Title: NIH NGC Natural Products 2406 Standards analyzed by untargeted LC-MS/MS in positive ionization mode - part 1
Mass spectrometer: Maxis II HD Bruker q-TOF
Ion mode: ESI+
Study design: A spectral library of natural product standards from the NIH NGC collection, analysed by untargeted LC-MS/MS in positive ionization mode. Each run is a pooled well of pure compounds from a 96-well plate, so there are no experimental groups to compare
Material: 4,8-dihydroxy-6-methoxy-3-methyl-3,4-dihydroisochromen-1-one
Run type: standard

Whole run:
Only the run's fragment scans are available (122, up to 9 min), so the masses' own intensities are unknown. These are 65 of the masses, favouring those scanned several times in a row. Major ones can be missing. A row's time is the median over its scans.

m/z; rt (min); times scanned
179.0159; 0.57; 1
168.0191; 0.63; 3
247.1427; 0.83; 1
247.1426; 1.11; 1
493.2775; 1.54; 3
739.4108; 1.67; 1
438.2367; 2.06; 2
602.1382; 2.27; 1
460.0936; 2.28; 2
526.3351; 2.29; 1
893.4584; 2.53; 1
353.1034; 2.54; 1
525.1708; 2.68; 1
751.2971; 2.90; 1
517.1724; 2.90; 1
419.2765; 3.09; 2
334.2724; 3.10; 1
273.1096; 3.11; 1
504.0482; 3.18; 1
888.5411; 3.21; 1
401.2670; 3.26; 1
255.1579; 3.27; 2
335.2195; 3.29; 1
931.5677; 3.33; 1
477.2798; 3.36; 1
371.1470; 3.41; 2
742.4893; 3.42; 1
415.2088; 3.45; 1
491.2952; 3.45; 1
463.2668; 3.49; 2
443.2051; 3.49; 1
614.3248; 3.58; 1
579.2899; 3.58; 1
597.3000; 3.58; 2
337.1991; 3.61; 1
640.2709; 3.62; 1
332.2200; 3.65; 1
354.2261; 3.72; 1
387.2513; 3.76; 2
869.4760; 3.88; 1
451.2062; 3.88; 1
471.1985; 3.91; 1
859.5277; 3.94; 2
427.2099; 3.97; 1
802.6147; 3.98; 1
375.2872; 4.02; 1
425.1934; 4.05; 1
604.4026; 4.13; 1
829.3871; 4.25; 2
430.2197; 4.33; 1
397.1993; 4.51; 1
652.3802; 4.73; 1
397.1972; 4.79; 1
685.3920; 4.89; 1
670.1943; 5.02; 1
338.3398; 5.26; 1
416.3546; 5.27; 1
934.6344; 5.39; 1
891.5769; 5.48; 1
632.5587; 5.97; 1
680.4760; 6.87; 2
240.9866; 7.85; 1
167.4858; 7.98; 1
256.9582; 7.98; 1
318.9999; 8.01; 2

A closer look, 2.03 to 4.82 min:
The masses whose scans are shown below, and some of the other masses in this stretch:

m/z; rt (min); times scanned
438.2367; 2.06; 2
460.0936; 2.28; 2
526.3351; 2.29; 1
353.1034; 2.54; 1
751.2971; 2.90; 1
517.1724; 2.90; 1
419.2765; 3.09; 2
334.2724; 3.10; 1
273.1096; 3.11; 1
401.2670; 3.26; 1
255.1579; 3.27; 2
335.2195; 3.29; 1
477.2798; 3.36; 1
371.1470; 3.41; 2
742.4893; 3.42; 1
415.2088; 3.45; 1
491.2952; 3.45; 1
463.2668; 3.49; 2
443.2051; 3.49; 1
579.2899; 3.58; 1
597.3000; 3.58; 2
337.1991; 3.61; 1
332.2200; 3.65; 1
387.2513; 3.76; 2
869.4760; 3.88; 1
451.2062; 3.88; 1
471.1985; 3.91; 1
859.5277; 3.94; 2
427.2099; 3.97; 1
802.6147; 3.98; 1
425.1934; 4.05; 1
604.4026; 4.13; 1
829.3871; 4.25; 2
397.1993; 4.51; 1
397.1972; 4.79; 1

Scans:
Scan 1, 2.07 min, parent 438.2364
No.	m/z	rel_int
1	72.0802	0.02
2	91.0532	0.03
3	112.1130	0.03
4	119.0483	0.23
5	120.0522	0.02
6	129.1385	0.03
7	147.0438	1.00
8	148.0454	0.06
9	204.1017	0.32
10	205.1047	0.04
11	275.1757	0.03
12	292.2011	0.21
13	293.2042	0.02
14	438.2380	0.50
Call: [M+H]+ of C25H31N3O4, probably Dicoumaroyl Spermidine, O=C(C=Cc1ccc(O)cc1)NCCCCNCCCNC(=O)C=Cc1ccc(O)cc1. Likely class: Benzene and substituted derivatives.
Candidates for C25H31N3O4 [M+H]+, with the chance of each: Dicoumaroyl Spermidine, O=C(C=Cc1ccc(O)cc1)NCCCCNCCCNC(=O)C=Cc1ccc(O)cc1: 0.72; O=C1CC(c2ccc(O)cc2)NCCCN(C(=O)C=Cc2ccc(O)cc2)CCCCN1: 0.07; something else: 0.21
Fragment ions: 119.0483: C8H7O+ from *C=Cc1ccc(O)cc1; 147.0438: C9H7O2+ coumaroyl acylium; 204.1017: C12H14NO2+ from *CCCNC(=O)C=Cc1ccc(O)cc1; 292.2011: C16H26N3O2+ (loss of C9H6O2); 438.2380: C25H32N3O4+ precursor

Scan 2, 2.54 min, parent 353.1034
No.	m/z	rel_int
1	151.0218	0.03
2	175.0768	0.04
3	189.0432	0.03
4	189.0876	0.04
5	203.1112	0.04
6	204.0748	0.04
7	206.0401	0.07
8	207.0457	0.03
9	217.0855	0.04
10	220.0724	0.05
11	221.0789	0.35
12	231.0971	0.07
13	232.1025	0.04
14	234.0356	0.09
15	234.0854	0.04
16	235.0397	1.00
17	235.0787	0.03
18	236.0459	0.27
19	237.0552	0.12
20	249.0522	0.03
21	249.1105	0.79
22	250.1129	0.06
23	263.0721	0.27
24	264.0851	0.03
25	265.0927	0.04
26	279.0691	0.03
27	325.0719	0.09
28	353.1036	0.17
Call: [M+H]+ of C20H16O6; a weak lead is COc1cccc2c1C(=O)c1c(O)cc3c(c1C2=O)C(=O)CC(C)(O)C3 or something close to it. This scan alone may not settle the call.
Candidates for C20H16O6 [M+H]+, with the chance of each: COc1cccc2c1C(=O)c1c(O)cc3c(c1C2=O)C(=O)CC(C)(O)C3: 0.33; something else: 0.67
Fragment ions: 175.0768: C11H11O2+ (loss of C9H6O4); 217.0855: C13H13O3+ (loss of C7H4O3); 221.0789: C12H13O4+ (loss of C8H4O2); 237.0552: C15H9O3+ (loss of C5H8O3); 263.0721: C17H11O3+ (loss of C3H6O3); 325.0719: C18H13O6+ (loss of C2H4); 353.1036: C20H17O6+ precursor

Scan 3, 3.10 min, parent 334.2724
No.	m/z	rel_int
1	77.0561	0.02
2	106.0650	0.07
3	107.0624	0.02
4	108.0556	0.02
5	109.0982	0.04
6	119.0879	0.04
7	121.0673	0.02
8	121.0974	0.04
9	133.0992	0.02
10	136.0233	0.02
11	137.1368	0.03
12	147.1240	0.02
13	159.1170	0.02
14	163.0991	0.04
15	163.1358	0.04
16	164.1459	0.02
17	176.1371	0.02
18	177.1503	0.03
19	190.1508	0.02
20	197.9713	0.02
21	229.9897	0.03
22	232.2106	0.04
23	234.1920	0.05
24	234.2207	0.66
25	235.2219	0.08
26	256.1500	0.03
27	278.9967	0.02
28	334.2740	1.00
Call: [M+H]+ of C21H35NO2; a weak lead is CCC(C)CC(C)C=CCCC(O)C(Cc1ccc(O)cc1)NC or something close to it. This scan alone may not settle the call.
Fragment ions: 106.0650: C7H8N+; 234.2207: C16H28N+ (loss of C5H8O2); 334.2740: C21H36NO2+ precursor

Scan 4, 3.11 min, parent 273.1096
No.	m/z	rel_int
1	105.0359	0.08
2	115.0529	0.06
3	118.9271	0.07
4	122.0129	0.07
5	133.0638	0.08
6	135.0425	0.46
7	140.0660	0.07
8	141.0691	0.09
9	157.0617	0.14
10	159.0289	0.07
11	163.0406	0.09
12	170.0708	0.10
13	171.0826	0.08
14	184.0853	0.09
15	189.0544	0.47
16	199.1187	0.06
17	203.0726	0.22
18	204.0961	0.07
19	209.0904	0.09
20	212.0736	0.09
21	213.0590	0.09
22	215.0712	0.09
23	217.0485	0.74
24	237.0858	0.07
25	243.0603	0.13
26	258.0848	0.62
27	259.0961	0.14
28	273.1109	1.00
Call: Likely formula C16H16O4 ([M+H]+, ion C16H17O4+). This scan alone may not settle the call.
Fragment ions: 115.0529: C9H7+ (loss of C7H10O4); 133.0638: C9H9O+ (loss of C7H8O3); 135.0425: C8H7O2+ (loss of C8H10O2); 141.0691: C11H9+ (loss of C5H8O4); 163.0406: C9H7O3+ (loss of C7H10O); 189.0544: C11H9O3+ (loss of C5H8O); 203.0726: C12H11O3+ (loss of C4H6O); 215.0712: C13H11O3+ (loss of C3H6O); 217.0485: C12H9O4+ (loss of C4H8); 259.0961: C15H15O4+ (loss of CH2); 273.1109: C16H17O4+ precursor

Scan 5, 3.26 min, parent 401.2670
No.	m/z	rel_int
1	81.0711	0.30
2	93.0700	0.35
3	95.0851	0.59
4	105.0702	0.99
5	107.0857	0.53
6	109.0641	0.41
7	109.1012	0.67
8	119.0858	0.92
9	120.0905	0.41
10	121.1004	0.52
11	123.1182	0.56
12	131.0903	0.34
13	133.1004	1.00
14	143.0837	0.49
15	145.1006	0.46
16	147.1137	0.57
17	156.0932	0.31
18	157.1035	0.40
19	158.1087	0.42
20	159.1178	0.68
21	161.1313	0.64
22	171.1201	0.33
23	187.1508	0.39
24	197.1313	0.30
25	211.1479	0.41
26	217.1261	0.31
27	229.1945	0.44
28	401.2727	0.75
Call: Tentative composition C25H37O4+.
Fragment ions: 81.0711: C6H9+; 93.0700: C7H9+; 95.0851: C7H11+; 105.0702: C8H9+; 107.0857: C8H11+; 109.0641: C7H9O+; 109.1012: C8H13+; 119.0858: C9H11+; 121.1004: C9H13+; 123.1182: C9H15+; 133.1004: C10H13+; 143.0837: C11H11+; 145.1006: C11H13+; 159.1178: C12H15+; 161.1313: C12H17+; 197.1313: C15H17+; 211.1479: C16H19+ (loss of C9H18O4); 229.1945: C17H25+ (loss of C8H12O4); 401.2727: C25H37O4+ precursor

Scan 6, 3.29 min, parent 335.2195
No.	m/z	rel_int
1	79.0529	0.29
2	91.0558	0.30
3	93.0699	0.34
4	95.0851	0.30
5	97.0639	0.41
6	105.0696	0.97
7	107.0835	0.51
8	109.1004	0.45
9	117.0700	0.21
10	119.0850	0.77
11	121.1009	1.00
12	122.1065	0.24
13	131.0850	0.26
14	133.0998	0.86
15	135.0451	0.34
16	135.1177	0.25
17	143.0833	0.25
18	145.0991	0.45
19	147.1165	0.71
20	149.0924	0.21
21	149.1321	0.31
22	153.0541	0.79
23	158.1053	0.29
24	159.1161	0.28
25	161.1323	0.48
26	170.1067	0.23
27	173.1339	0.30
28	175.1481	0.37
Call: Likely formula C20H30O4 ([M+H]+, ion C20H31O4+).
Fragment ions: 79.0529: C6H7+; 91.0558: C7H7+; 93.0699: C7H9+; 95.0851: C7H11+; 97.0639: C6H9O+; 105.0696: C8H9+; 109.1004: C8H13+; 117.0700: C9H9+; 119.0850: C9H11+; 121.1009: C9H13+; 131.0850: C10H11+; 133.0998: C10H13+; 135.0451: C8H7O2+; 135.1177: C10H15+; 147.1165: C11H15+ (loss of C9H16O4); 149.1321: C11H17+ (loss of C9H14O4); 153.0541: C8H9O3+ (loss of C12H22O); 159.1161: C12H15+ (loss of C8H16O4); 161.1323: C12H17+ (loss of C8H14O4); 173.1339: C13H17+ (loss of C7H14O4); 175.1481: C13H19+ (loss of C7H12O4)

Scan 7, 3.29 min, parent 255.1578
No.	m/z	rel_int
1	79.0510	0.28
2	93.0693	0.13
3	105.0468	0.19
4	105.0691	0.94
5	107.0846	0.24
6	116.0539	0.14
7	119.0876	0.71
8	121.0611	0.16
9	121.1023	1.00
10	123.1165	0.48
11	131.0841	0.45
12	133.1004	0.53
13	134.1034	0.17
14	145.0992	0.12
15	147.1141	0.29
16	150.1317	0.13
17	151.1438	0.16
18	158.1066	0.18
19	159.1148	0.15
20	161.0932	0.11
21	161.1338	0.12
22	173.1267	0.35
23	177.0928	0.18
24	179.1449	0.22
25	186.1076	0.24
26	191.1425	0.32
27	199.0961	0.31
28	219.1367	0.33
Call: Tentative composition C14H23O4+.
Fragment ions: 93.0693: C7H9+ (loss of C7H14O4); 105.0691: C8H9+ (loss of C6H14O4); 107.0846: C8H11+ (loss of C6H12O4); 121.1023: C9H13+ (loss of C5H10O4); 123.1165: C9H15+ (loss of C5H8O4); 131.0841: C10H11+; 133.1004: C10H13+ (loss of C4H10O4); 161.1338: C12H17+ (loss of C2H6O4); 177.0928: C11H13O2+; 179.1449: C12H19O+ (loss of C2H4O3); 191.1425: C13H19O+ (loss of CH2O2 + H2O); 199.0961: C10H15O4+ (loss of C4H8); 219.1367: C14H19O2+ (loss of 2 H2O)

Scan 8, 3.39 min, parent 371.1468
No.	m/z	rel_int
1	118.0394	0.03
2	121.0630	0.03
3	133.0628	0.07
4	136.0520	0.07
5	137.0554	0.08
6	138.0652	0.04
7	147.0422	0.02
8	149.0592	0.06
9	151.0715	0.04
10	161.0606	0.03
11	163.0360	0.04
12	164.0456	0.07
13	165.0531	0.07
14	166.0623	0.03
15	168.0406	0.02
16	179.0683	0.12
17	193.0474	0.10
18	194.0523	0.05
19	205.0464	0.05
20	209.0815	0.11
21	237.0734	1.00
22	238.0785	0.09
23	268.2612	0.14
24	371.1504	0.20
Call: Tentative composition C21H23O6+. This scan alone may not settle the call.
Fragment ions: 149.0592: C9H9O2+; 165.0531: C9H9O3+; 179.0683: C10H11O3+ (loss of C11H12O3); 193.0474: C10H9O4+ (loss of C11H14O2); 209.0815: C11H13O4+ (loss of C10H10O2); 237.0734: C12H13O5+ (loss of C9H10O); 371.1504: C21H23O6+ precursor

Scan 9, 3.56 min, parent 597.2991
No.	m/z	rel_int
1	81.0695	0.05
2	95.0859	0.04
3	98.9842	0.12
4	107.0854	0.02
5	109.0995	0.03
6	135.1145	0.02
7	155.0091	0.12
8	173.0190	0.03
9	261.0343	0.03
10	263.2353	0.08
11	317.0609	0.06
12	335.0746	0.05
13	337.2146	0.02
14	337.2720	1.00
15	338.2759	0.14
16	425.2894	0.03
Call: Tentatively the lipid LPI 18:2 (C27H49O12P, [M+H]+).
Fragment ions: 81.0695: C6H9+; 95.0859: C7H11+; 98.9842: H4O4P+; 155.0091: C3H8O5P+; 263.2353: C18H31O+; 335.0746: C9H20O11P+; 337.2720: C21H37O3+

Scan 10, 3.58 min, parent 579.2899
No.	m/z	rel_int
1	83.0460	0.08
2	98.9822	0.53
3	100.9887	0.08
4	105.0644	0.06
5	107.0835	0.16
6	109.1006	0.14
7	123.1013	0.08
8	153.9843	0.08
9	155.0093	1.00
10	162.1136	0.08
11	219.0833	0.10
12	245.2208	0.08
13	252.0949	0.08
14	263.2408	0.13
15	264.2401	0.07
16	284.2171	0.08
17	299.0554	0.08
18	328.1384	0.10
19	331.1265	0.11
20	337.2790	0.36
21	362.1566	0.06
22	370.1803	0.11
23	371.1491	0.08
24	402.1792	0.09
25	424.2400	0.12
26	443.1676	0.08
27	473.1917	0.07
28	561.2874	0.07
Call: Comes out with scan 9, and together they fit one molecule, C27H49O12P, as [M+H]+ there and [M+H-H2O]+ here. The ion is then C27H48O11P+.

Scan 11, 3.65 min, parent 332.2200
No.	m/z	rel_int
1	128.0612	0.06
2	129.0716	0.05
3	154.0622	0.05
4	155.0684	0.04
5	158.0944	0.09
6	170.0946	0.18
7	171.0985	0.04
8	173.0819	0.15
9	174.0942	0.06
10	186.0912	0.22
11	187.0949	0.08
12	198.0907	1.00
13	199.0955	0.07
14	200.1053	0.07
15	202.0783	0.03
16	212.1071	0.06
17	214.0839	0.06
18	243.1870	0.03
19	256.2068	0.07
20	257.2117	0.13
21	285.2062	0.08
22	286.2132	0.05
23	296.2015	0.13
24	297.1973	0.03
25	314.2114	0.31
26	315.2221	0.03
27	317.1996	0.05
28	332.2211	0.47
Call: Tentative composition C20H30NO3+.

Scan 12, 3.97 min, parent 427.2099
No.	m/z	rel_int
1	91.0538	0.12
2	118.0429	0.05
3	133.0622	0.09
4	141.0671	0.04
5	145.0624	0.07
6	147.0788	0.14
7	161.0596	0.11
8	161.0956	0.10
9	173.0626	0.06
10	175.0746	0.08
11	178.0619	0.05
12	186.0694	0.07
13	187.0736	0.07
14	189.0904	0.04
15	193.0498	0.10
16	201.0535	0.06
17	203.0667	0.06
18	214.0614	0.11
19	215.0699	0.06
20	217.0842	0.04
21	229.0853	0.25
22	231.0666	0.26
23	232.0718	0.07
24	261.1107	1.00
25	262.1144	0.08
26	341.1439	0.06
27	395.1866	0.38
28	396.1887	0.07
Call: Tentative composition C25H31O6+. This scan alone may not settle the call.
Fragment ions: 91.0538: C7H7+; 147.0788: C10H11O+; 161.0596: C10H9O2+; 161.0956: C11H13O+; 175.0746: C11H11O2+; 187.0736: C12H11O2+; 193.0498: C10H9O4+; 201.0535: C12H9O3+; 215.0699: C13H11O3+; 229.0853: C14H13O3+ (loss of C11H18O3); 231.0666: C13H11O4+ (loss of C12H20O2); 261.1107: C15H17O4+ (loss of C10H14O2); 395.1866: C24H27O5+ (loss of CH4O)

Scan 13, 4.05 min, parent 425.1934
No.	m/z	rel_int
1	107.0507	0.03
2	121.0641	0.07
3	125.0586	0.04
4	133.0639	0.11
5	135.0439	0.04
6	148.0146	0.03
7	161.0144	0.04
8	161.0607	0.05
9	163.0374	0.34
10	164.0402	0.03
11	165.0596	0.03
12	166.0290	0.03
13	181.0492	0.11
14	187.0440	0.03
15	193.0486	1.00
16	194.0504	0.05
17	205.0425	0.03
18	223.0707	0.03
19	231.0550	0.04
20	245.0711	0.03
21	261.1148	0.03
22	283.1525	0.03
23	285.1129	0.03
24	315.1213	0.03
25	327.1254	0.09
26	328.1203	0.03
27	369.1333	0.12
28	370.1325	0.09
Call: Tentative composition C25H29O6+. This scan alone may not settle the call.
Fragment ions: 121.0641: C8H9O+; 133.0639: C9H9O+; 161.0607: C10H9O2+; 163.0374: C9H7O3+; 181.0492: C9H9O4+; 193.0486: C10H9O4+; 327.1254: C19H19O5+ (loss of C6H10O); 369.1333: C21H21O6+ (loss of C4H8)

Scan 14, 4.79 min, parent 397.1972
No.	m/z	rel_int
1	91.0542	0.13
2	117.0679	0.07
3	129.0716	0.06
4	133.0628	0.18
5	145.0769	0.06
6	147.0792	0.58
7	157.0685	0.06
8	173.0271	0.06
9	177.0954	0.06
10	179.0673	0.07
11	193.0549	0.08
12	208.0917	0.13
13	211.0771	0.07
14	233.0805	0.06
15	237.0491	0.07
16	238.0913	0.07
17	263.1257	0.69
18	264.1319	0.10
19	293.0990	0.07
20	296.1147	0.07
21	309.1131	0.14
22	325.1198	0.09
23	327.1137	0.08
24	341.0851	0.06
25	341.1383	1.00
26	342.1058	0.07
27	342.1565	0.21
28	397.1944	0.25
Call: Tentatively COc1ccc(C=CC(=O)c2c(OC)cc(OC)c(CC=C(C)C)c2OC)cc1 (C24H28O5, [M+H]+).
Candidates for C24H28O5 [M+H]+, with the chance of each: COc1ccc(C=CC(=O)c2c(OC)cc(OC)c(CC=C(C)C)c2OC)cc1: 0.51; something else: 0.49
Fragment ions: 91.0542: C7H7+; 129.0716: C10H9+; 147.0792: C10H11O+; 211.0771: C14H11O2+ (loss of C10H18O3); 233.0805: C13H13O4+ (loss of C11H16O); 263.1257: C15H19O4+ (loss of C9H10O); 309.1131: C19H17O4+ (loss of C5H12O); 341.1383: C20H21O5+ (loss of C4H8)

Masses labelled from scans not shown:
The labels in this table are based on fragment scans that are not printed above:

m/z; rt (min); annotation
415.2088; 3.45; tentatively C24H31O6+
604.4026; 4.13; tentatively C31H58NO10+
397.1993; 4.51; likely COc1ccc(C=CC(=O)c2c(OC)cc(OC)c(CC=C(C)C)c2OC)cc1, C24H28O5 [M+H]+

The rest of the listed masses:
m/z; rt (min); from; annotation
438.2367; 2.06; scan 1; likely Dicoumaroyl Spermidine, C25H31N3O4 [M+H]+
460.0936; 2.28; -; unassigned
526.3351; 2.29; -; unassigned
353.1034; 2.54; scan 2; tentatively COc1cccc2c1C(=O)c1c(O)cc3c(c1C2=O)C(=O)CC(C)(O)C3 or an isomer, C20H16O6 [M+H]+
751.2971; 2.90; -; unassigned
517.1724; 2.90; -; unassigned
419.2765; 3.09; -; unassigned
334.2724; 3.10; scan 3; tentatively CCC(C)CC(C)C=CCCC(O)C(Cc1ccc(O)cc1)NC or an isomer, C21H35NO2 [M+H]+
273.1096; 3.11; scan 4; probably C16H16O4 [M+H]+
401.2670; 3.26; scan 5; tentatively C25H37O4+
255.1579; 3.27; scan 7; tentatively C14H23O4+
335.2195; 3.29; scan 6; probably C20H30O4 [M+H]+
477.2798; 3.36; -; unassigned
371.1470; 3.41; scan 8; tentatively C21H23O6+
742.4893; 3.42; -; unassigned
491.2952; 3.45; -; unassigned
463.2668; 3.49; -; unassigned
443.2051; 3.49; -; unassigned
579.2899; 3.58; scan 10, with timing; probably [M+H-H2O]+ of the molecule that gives 597.3000 (tentatively LPI 18:2)
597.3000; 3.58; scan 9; tentatively LPI 18:2, C27H49O12P [M+H]+
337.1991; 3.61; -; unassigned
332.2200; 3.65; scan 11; tentatively C20H30NO3+
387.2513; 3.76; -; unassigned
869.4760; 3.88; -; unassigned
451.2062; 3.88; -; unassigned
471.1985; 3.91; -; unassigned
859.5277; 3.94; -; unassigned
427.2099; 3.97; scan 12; tentatively C25H31O6+
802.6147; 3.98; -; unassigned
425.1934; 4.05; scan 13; tentatively C25H29O6+
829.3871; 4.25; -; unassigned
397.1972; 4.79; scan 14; tentatively COc1ccc(C=CC(=O)c2c(OC)cc(OC)c(CC=C(C)C)c2OC)cc1, C24H28O5 [M+H]+

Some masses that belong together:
- At 3.58 min, 2 masses probably come from one molecule, tentatively LPI 18:2 (C27H49O12P): 597.3000 [M+H]+ and 579.2899 [M+H-H2O]+.